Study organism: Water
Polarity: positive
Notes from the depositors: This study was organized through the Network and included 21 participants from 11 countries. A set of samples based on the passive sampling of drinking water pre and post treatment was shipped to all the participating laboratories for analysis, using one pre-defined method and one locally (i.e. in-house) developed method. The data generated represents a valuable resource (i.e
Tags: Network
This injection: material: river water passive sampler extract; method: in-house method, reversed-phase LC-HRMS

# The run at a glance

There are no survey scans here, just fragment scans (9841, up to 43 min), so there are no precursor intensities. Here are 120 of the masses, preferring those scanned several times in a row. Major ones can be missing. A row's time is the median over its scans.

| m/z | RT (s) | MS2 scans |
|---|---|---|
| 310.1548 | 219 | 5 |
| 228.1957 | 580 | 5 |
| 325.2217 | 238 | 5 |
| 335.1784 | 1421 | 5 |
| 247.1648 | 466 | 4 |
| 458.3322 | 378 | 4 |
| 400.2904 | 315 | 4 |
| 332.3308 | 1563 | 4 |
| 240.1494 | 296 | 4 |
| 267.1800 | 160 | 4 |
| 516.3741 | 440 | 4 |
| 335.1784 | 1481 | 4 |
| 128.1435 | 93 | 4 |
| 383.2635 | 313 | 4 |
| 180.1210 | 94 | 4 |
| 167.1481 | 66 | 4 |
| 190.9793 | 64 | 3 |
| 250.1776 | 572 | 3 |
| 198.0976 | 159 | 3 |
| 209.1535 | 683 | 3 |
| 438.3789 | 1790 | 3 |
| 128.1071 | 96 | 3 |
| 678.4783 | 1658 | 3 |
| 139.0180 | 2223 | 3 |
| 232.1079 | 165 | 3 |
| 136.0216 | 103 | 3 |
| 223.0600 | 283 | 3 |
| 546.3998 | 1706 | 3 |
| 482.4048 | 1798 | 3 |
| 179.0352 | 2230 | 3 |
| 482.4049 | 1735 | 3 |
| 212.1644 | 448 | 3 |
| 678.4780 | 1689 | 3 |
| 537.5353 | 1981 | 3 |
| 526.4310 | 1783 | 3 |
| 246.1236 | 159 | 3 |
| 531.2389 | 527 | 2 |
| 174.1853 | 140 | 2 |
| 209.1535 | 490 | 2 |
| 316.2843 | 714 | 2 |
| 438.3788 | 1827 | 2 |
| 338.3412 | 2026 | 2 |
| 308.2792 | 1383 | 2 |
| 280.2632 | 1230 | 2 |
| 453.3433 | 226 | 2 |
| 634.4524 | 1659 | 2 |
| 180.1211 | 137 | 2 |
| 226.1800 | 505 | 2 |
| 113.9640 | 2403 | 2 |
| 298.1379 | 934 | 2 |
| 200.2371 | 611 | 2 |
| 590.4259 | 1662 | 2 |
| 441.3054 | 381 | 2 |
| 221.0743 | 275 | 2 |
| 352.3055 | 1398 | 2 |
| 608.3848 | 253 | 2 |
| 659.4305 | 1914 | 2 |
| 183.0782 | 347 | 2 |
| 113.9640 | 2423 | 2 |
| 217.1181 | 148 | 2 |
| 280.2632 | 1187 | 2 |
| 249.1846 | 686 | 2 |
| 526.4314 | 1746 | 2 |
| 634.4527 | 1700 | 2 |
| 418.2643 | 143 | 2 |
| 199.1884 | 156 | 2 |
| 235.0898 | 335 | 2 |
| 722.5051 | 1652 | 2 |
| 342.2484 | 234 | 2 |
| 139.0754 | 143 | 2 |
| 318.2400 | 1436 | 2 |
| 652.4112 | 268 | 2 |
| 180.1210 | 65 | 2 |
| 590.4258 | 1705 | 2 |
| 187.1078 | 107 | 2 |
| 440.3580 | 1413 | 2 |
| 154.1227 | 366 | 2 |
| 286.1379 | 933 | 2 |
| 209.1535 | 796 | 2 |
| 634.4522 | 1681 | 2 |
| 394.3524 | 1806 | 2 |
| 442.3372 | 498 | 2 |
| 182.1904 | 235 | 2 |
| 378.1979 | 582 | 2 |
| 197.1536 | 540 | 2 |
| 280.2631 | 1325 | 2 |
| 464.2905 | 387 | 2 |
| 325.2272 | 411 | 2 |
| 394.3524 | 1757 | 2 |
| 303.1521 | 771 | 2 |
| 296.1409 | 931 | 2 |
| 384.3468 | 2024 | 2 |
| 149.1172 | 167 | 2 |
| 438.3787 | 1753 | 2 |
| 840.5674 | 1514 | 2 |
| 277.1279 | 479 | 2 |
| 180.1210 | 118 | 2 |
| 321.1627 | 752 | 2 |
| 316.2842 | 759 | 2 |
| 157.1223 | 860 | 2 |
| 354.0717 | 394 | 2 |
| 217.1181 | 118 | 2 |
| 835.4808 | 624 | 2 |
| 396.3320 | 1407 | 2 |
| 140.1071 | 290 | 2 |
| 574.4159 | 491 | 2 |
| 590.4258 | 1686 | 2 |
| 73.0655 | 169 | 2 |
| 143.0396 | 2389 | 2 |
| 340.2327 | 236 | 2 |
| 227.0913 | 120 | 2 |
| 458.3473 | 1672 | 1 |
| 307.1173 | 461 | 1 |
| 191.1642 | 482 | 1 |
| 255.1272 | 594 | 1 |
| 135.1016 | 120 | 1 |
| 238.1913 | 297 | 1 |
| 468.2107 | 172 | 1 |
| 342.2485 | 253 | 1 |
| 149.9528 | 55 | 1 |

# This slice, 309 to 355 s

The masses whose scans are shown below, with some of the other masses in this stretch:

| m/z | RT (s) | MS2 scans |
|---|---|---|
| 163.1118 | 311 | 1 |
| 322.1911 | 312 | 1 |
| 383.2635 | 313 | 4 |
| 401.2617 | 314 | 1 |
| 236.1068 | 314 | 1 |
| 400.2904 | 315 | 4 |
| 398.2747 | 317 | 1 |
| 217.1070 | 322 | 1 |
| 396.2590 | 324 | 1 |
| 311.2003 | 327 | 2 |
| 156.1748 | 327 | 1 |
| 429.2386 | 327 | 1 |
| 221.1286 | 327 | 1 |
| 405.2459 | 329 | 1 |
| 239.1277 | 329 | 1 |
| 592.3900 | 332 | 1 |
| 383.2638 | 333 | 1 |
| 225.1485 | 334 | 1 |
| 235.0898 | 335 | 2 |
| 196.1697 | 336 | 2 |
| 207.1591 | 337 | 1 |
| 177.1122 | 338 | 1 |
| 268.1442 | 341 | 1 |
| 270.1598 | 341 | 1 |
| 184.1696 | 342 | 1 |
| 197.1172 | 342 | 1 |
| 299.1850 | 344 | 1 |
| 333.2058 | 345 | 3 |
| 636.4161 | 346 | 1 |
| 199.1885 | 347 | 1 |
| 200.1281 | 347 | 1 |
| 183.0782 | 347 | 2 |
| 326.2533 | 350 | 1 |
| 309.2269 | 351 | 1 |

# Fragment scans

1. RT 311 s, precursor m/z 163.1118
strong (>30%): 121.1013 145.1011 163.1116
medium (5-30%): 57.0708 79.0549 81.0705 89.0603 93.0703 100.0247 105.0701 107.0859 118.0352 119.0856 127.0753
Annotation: Composition C11H15O+; not identified further. Confidence 1.00.
Fragment ions:
57.0708 C4H9+
79.0549 C6H7+ (C5H8O lost)
81.0705 C6H9+ (C5H6O lost)
93.0703 C7H9+ (C4H6O lost)
105.0701 C8H9+ (C3H6O lost)
107.0859 C8H11+ (C3H4O lost)
119.0856 C9H11+ (C2H4O lost)
121.1013 C9H13+ (C2H2O lost)
145.1011 C11H13+ (H2O lost)
163.1116 C11H15O+ precursor

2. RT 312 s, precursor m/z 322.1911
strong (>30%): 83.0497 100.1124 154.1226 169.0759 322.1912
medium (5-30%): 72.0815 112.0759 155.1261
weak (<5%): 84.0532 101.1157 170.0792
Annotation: Tentative composition C20H24N3O+. Confidence 0.83.
Fragment ions:
72.0815 C4H10N+
83.0497 C5H7O+
100.1124 C6H14N+
112.0759 C6H10NO+
154.1226 C9H16NO+
169.0759 C11H9N2+
322.1912 C20H24N3O+ precursor

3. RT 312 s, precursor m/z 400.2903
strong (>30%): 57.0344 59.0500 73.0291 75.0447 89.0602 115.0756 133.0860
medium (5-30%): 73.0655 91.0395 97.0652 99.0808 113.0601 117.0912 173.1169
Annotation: Ion C18H42NO8+, likely [M+NH4]+ of C18H38O8; structure open. Confidence 0.98. Likely class: Organooxygen compounds.
Fragment ions:
57.0344 C3H5O+
59.0500 C3H7O+
73.0291 C3H5O2+
73.0655 C4H9O+
75.0447 C3H7O2+
89.0602 C4H9O2+
91.0395 C3H7O3+
97.0652 C6H9O+
99.0808 C6H11O+
113.0601 C6H9O2+
115.0756 C6H11O2+
117.0912 C6H13O2+
133.0860 C6H13O3+
173.1169 C9H17O3+

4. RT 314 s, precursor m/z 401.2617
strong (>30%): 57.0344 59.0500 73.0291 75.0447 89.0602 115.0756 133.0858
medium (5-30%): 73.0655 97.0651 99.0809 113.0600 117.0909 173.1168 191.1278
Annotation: Low-mass fragments fit 173.1168 C9H17O3+, 133.0858 C6H13O3+, 117.0909 C6H13O2+, 115.0756 C6H11O2+, 113.0600 C6H9O2+, 99.0809 C6H11O+, 97.0651 C6H9O+. Possible markers: 133.0858 (polyethylene glycol unit). Formula: undetermined. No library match.

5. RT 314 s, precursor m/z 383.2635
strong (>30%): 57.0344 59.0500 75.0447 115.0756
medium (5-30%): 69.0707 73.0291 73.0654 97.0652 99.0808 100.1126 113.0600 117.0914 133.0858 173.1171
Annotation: Appears at about the same time as scan 3, and the two masses fit one molecule, C18H38O8, as [M+NH4]+ there and [M+H]+ here. So this ion is probably C18H39O8+.
Fragment ions:
57.0344 C3H5O+
59.0500 C3H7O+
69.0707 C5H9+
73.0291 C3H5O2+
73.0654 C4H9O+
75.0447 C3H7O2+
97.0652 C6H9O+
99.0808 C6H11O+
113.0600 C6H9O2+
115.0756 C6H11O2+
117.0914 C6H13O2+
133.0858 C6H13O3+
173.1171 C9H17O3+

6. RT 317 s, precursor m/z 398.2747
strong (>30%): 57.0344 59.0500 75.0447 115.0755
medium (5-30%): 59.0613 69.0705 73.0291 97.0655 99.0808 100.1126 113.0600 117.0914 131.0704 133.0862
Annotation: Ion C18H40NO8+, likely [M+NH4]+ of C18H36O8; structure open. Confidence 0.99. Likely class: Organooxygen compounds.
Fragment ions:
57.0344 C3H5O+
59.0500 C3H7O+
69.0705 C5H9+
73.0291 C3H5O2+
75.0447 C3H7O2+
97.0655 C6H9O+
99.0808 C6H11O+
113.0600 C6H9O2+
115.0755 C6H11O2+
117.0914 C6H13O2+
131.0704 C6H11O3+
133.0862 C6H13O3+

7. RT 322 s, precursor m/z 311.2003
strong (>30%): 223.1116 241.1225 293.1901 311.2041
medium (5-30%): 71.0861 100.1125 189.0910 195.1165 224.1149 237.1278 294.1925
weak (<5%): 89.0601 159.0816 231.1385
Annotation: Precursor loses H2O to 293.1901. Ranked ion formulas (unconfirmed): C21H27O2+ 0.95. If right, neutral C21H26O2, [M+H]+. Under C21H27O2+: assigned ions: 293.1901 C21H25O+, 241.1225 C16H17O2+, 237.1278 C17H17O+, 223.1116 C16H15O+, 195.1165 C15H15+, 189.0910 C12H13O2+, 71.0861 C5H11+. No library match.

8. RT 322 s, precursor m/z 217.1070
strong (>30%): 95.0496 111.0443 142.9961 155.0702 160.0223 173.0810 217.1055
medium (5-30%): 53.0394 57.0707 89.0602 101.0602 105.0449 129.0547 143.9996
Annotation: Tentative composition C10H17O5+. Confidence 0.52.
Fragment ions:
53.0394 C4H5+
57.0707 C4H9+
89.0602 C4H9O2+
95.0496 C6H7O+
101.0602 C5H9O2+
111.0443 C6H7O2+
129.0547 C6H9O3+ (C4H8O2 lost)
155.0702 C8H11O3+ (C2H6O2 lost)
173.0810 C8H13O4+ (C2H4O lost)
217.1055 C10H17O5+ precursor

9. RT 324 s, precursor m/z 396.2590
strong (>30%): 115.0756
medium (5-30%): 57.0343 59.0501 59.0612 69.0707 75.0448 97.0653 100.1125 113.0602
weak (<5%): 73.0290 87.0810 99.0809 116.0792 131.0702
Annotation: Ion C18H38NO8+, likely [M+NH4]+ of C18H34O8; structure open. Confidence 0.94.
Fragment ions:
57.0343 C3H5O+
59.0501 C3H7O+
69.0707 C5H9+
75.0448 C3H7O2+
97.0653 C6H9O+
113.0602 C6H9O2+
115.0756 C6H11O2+

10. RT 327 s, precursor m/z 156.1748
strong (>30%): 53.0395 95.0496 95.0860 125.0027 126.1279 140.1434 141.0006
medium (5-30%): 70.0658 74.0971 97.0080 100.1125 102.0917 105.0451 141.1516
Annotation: Tentative composition C10H22N+. Some main peaks are unassigned, so the spectrum may be mixed.

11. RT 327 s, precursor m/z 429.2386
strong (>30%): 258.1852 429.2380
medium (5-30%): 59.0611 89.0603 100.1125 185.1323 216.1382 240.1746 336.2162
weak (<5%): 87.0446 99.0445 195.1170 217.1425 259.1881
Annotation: Low-mass fragments fit 100.1125 C6H14N+, 99.0445 C5H7O2+, 87.0446 C4H7O2+. Ranked ion formulas (unconfirmed): C24H33N2O5+ 0.26. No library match.

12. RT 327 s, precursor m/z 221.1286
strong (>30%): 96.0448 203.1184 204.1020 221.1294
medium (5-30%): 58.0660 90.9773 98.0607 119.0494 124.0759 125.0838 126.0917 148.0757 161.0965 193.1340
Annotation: Ion C12H17N2O2+, likely [M+H]+ of C12H16N2O2; structure open. Confidence 0.82.
Fragment ions:
58.0660 C3H8N+
96.0448 C5H6NO+
98.0607 C5H8NO+
119.0494 C8H7O+
124.0759 C7H10NO+ (C5H7NO lost)
126.0917 C7H12NO+ (C5H5NO lost)
148.0757 C9H10NO+ (C3H7NO lost)
161.0965 C11H13O+ (CH4N2O lost)
193.1340 C11H17N2O+ (CO lost)
203.1184 C12H15N2O+ (H2O lost)
204.1020 C12H14NO2+ (NH3 lost)
221.1294 C12H17N2O2+ precursor

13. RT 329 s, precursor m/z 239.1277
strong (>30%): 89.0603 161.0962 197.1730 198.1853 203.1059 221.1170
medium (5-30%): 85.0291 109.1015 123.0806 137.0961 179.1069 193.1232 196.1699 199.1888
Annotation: Ion C13H19O4+, likely [M+H]+ of C13H18O4; structure open. Confidence 0.98.
Fragment ions:
85.0291 C4H5O2+
89.0603 C4H9O2+
109.1015 C8H13+
123.0806 C8H11O+
137.0961 C9H13O+
161.0962 C11H13O+ (C2H6O3 lost)
179.1069 C11H15O2+ (C2H4O2 lost)
193.1232 C12H17O2+ (CH2O2 lost)
203.1059 C13H15O2+ (2 H2O lost)
221.1170 C13H17O3+ (H2O lost)

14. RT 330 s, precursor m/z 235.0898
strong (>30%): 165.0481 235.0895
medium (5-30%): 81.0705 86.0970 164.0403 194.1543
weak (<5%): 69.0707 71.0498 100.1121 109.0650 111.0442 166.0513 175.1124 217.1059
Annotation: Tentative composition C12H15N2OS+. Confidence 0.64.
Fragment ions:
81.0705 C6H9+
164.0403 C8H8N2S+•
165.0481 C8H9N2S+ (C4H6O lost)
235.0895 C12H15N2OS+ precursor
Possible structures for C12H14N2OS [M+H]+ (probability):
3-[(6-methyl-1H-benzimidazol-2-yl)sulfanyl]butan-2-one, CC(=O)C(C)Sc1nc2ccc(C)cc2[nH]1 0.37
not listed 0.63

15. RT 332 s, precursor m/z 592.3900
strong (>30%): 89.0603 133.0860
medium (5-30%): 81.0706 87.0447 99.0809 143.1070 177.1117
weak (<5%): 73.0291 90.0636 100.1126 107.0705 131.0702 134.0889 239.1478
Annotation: Ion C26H58NO13+, likely [M+NH4]+ of C26H54O13; structure open. Confidence 0.96. Likely class: Organooxygen compounds.
Fragment ions:
81.0706 C6H9+
87.0447 C4H7O2+
89.0603 C4H9O2+
99.0809 C6H11O+
133.0860 C6H13O3+
143.1070 C8H15O2+
177.1117 C8H17O4+

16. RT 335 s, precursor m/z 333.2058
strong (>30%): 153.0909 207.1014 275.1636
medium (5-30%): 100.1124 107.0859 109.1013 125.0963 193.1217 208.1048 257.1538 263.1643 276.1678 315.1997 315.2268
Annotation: Tentatively Cannabichromanon, CCCCCc1cc(O)c2c(c1)OC(C)(C)C(CCC(C)=O)C2=O or a related isomer (C20H28O4, [M+H]+). Confidence 0.52. Likely class: Benzopyrans.
Fragment ions:
107.0859 C8H11+
109.1013 C8H13+
125.0963 C8H13O+
153.0909 C9H13O2+
193.1217 C12H17O2+
207.1014 C12H15O3+
257.1538 C17H21O2+ (C3H8O2 lost)
263.1643 C16H23O3+ (C4H6O lost)
275.1636 C17H23O3+ (C3H6O lost)
Possible structures for C20H28O4 [M+H]+ (probability):
Cannabichromanon, CCCCCc1cc(O)c2c(c1)OC(C)(C)C(CCC(C)=O)C2=O 0.47
not listed 0.53

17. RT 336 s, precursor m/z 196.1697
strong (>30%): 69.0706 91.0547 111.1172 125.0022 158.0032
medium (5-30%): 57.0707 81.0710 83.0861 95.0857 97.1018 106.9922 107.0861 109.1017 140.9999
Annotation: Tentative composition C12H22NO+. Confidence 0.85.
Fragment ions:
57.0707 C4H9+
69.0706 C5H9+
83.0861 C6H11+
91.0547 C7H7+
95.0857 C7H11+
97.1018 C7H13+ (C5H9NO lost)
107.0861 C8H11+ (C4H11NO lost)
109.1017 C8H13+ (C4H9NO lost)
111.1172 C8H15+ (C4H7NO lost)

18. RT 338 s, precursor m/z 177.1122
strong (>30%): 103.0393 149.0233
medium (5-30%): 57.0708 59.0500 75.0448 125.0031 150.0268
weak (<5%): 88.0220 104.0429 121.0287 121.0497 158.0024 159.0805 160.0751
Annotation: Tentative composition C8H17O4+. The call may need more than this one scan. Confidence 0.69.
Fragment ions:
57.0708 C4H9+
59.0500 C3H7O+
75.0448 C3H7O2+
103.0393 C4H7O3+ (C4H10O lost)
Possible structures for C8H16O4 [M+H]+ (probability):
methyl 2,2-diethoxypropanoate, CCOC(C)(OCC)C(=O)OC 0.04
butyl 2-(2-hydroxyethoxy)acetate, CCCCOC(=O)COCCO 0.03
(2-butoxyethoxy)acetic acid, CCCCOCCOCC(=O)O 0.03
not listed 0.90

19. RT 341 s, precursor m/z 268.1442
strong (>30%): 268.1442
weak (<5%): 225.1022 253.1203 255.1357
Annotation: Composition C16H18N3O+; not identified further. Confidence 0.99.
Fragment ions:
225.1022 C14H13N2O+ (C2H5N lost)
253.1203 C15H15N3O+•
268.1442 C16H18N3O+ precursor

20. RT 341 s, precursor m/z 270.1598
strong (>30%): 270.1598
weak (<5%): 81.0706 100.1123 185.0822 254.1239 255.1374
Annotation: Tentative composition C16H20N3O+. Confidence 0.53.
Fragment ions:
81.0706 C6H9+
100.1123 C6H14N+
255.1374 C15H17N3O+•
270.1598 C16H20N3O+ precursor

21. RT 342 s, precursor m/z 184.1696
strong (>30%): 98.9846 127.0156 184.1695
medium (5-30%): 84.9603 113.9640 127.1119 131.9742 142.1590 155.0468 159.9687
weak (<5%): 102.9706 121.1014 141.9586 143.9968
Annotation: Low-mass fragments fit 142.1590 C9H20N+, 127.1119 C8H15O+. Formula: undetermined. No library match.

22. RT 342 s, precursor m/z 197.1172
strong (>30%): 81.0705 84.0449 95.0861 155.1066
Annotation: Ion C11H17O3+, likely [M+H]+ of C11H16O3; structure open. Confidence 0.83.
Fragment ions:
81.0705 C6H9+
95.0861 C7H11+
155.1066 C9H15O2+ (C2H2O lost)
Possible structures for C11H16O3 [M+H]+ (probability):
(2,4,4-trimethyl-6-oxocyclohexen-1-yl) acetate, CC(=O)OC1=C(C)CC(C)(C)CC1=O 0.10
(5-methoxy-3,3-dimethylcyclohexa-1,5-dien-1-yl) acetate, COC1=CC(OC(C)=O)=CC(C)(C)C1 0.05
not listed 0.85

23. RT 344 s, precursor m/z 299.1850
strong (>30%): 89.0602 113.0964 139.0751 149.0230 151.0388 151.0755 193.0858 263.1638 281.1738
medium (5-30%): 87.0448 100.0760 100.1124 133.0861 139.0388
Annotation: Ion C16H27O5+, likely [M+H]+ of C16H26O5; structure open. Confidence 0.96.
Fragment ions:
87.0448 C4H7O2+
89.0602 C4H9O2+
113.0964 C7H13O+
133.0861 C6H13O3+
139.0388 C7H7O3+
139.0751 C8H11O2+
149.0230 C8H5O3+
151.0388 C8H7O3+
151.0755 C9H11O2+
263.1638 C16H23O3+ (2 H2O lost)

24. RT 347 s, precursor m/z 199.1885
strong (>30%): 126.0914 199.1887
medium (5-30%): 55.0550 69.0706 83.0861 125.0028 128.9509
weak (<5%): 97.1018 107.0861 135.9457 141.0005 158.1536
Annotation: Formula: undetermined. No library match.

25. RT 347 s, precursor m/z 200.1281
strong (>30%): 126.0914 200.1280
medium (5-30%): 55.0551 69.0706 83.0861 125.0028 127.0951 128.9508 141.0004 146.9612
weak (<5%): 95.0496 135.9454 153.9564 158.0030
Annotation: Ion C10H18NO3+, likely [M+H]+ of C10H17NO3; structure open. Confidence 0.82.
Fragment ions:
55.0551 C4H7+
69.0706 C5H9+
83.0861 C6H11+
95.0496 C6H7O+
126.0914 C7H12NO+ (C3H6O2 lost)
200.1280 C10H18NO3+ precursor

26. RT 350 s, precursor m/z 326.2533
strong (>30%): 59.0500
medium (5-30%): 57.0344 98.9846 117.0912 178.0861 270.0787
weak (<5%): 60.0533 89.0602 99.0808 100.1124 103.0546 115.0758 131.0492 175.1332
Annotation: Tentatively PPG (5), CC(O)COC(C)COC(C)COC(C)COC(C)CO (C15H32O6, [M+NH4]+). Confidence 0.67. Likely class: Organooxygen compounds.
Fragment ions:
57.0344 C3H5O+
59.0500 C3H7O+
117.0912 C6H13O2+
Possible structures for C15H32O6 [M+NH4]+ (probability):
PPG (5), CC(O)COC(C)COC(C)COC(C)COC(C)CO 0.67
OCCCOCCCOCCCOCCCOCCCO 0.09
CC(O)COCC(C)OC(C)COCC(C)OC(C)CO 0.03
not listed 0.21

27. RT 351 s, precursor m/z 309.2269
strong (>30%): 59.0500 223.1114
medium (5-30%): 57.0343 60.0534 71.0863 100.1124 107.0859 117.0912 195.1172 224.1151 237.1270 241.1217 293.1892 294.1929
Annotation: Tentative composition C15H33O6+. Some main peaks are unassigned, so the spectrum may be mixed.

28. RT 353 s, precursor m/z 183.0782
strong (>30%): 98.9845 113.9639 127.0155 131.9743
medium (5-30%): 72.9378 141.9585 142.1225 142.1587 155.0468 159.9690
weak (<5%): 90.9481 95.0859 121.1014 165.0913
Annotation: [M+H]+ of C6H15O4P, probably Triethyl phosphate, CCOP(=O)(OCC)OCC. Confidence 0.85. Likely class: Organic phosphoric acids and derivatives. A better scan would help confirm this.
Fragment ions:
98.9845 H4O4P+ (C6H12 lost)
127.0155 C2H8O4P+ (C4H8 lost)
155.0468 C4H12O4P+ (C2H4 lost)
Possible structures for C6H15O4P [M+H]+ (probability):
Triethyl phosphate, CCOP(=O)(OCC)OCC 0.85
not listed 0.15

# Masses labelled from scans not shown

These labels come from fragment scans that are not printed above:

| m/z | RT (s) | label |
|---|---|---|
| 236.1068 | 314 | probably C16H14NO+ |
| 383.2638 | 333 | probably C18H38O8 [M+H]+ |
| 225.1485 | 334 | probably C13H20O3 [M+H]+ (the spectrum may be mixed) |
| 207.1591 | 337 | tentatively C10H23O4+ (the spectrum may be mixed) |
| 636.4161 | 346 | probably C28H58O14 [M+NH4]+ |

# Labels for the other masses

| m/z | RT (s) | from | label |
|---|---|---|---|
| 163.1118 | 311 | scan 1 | C11H15O+ |
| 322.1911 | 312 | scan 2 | tentatively C20H24N3O+ |
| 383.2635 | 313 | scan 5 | probably C18H38O8 [M+H]+ |
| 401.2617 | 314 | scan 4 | unknown |
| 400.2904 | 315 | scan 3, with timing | probably [M+NH4]+ of the molecule that gives 383.2635 (C18H38O8) |
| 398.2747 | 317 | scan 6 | probably C18H36O8 [M+NH4]+ |
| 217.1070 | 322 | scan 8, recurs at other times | tentatively C10H17O5+ (perhaps background, or a peak's tail) |
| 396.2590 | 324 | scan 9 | probably C18H34O8 [M+NH4]+ |
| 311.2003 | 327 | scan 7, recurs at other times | unknown (perhaps background, or a peak's tail) |
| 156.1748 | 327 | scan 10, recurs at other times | tentatively C10H22N+ (the spectrum may be mixed) (perhaps background, or a peak's tail) |
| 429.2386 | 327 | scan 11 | unknown |
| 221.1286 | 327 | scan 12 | probably C12H16N2O2 [M+H]+ |
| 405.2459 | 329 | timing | probably [M+Na]+ of the molecule that gives 383.2638 (C18H38O8) |
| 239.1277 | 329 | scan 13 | probably C13H18O4 [M+H]+ |
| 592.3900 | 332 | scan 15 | probably C26H54O13 [M+NH4]+ |
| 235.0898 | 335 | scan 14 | tentatively C12H15N2OS+ |
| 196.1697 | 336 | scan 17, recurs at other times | tentatively C12H22NO+ (perhaps background, or a peak's tail) |
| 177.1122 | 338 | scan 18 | tentatively C8H17O4+ |
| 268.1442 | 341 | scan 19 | C16H18N3O+ |
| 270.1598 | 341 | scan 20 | tentatively C16H20N3O+ |
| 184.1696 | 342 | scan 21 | unknown |
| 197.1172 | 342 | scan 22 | probably C11H16O3 [M+H]+ |
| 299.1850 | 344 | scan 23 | probably C16H26O5 [M+H]+ |
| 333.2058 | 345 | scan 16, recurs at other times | tentatively Cannabichromanon or an isomer, C20H28O4 [M+H]+ (perhaps background, or a peak's tail) |
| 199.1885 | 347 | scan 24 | unknown |
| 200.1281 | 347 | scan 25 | probably C10H17NO3 [M+H]+ |
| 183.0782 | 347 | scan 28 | likely Triethyl phosphate, C6H15O4P [M+H]+, usually a lab contaminant |
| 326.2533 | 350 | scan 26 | tentatively PPG (5), C15H32O6 [M+NH4]+, usually a lab contaminant |
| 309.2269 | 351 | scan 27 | tentatively C15H33O6+ (the spectrum may be mixed) |

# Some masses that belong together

- At 313 s, 2 masses probably come from one molecule, C18H38O8: 383.2635 [M+H]+ and 400.2904 [M+NH4]+.
- At 333 s, 2 masses probably come from one molecule, C18H38O8: 383.2638 [M+H]+ and 405.2459 [M+Na]+.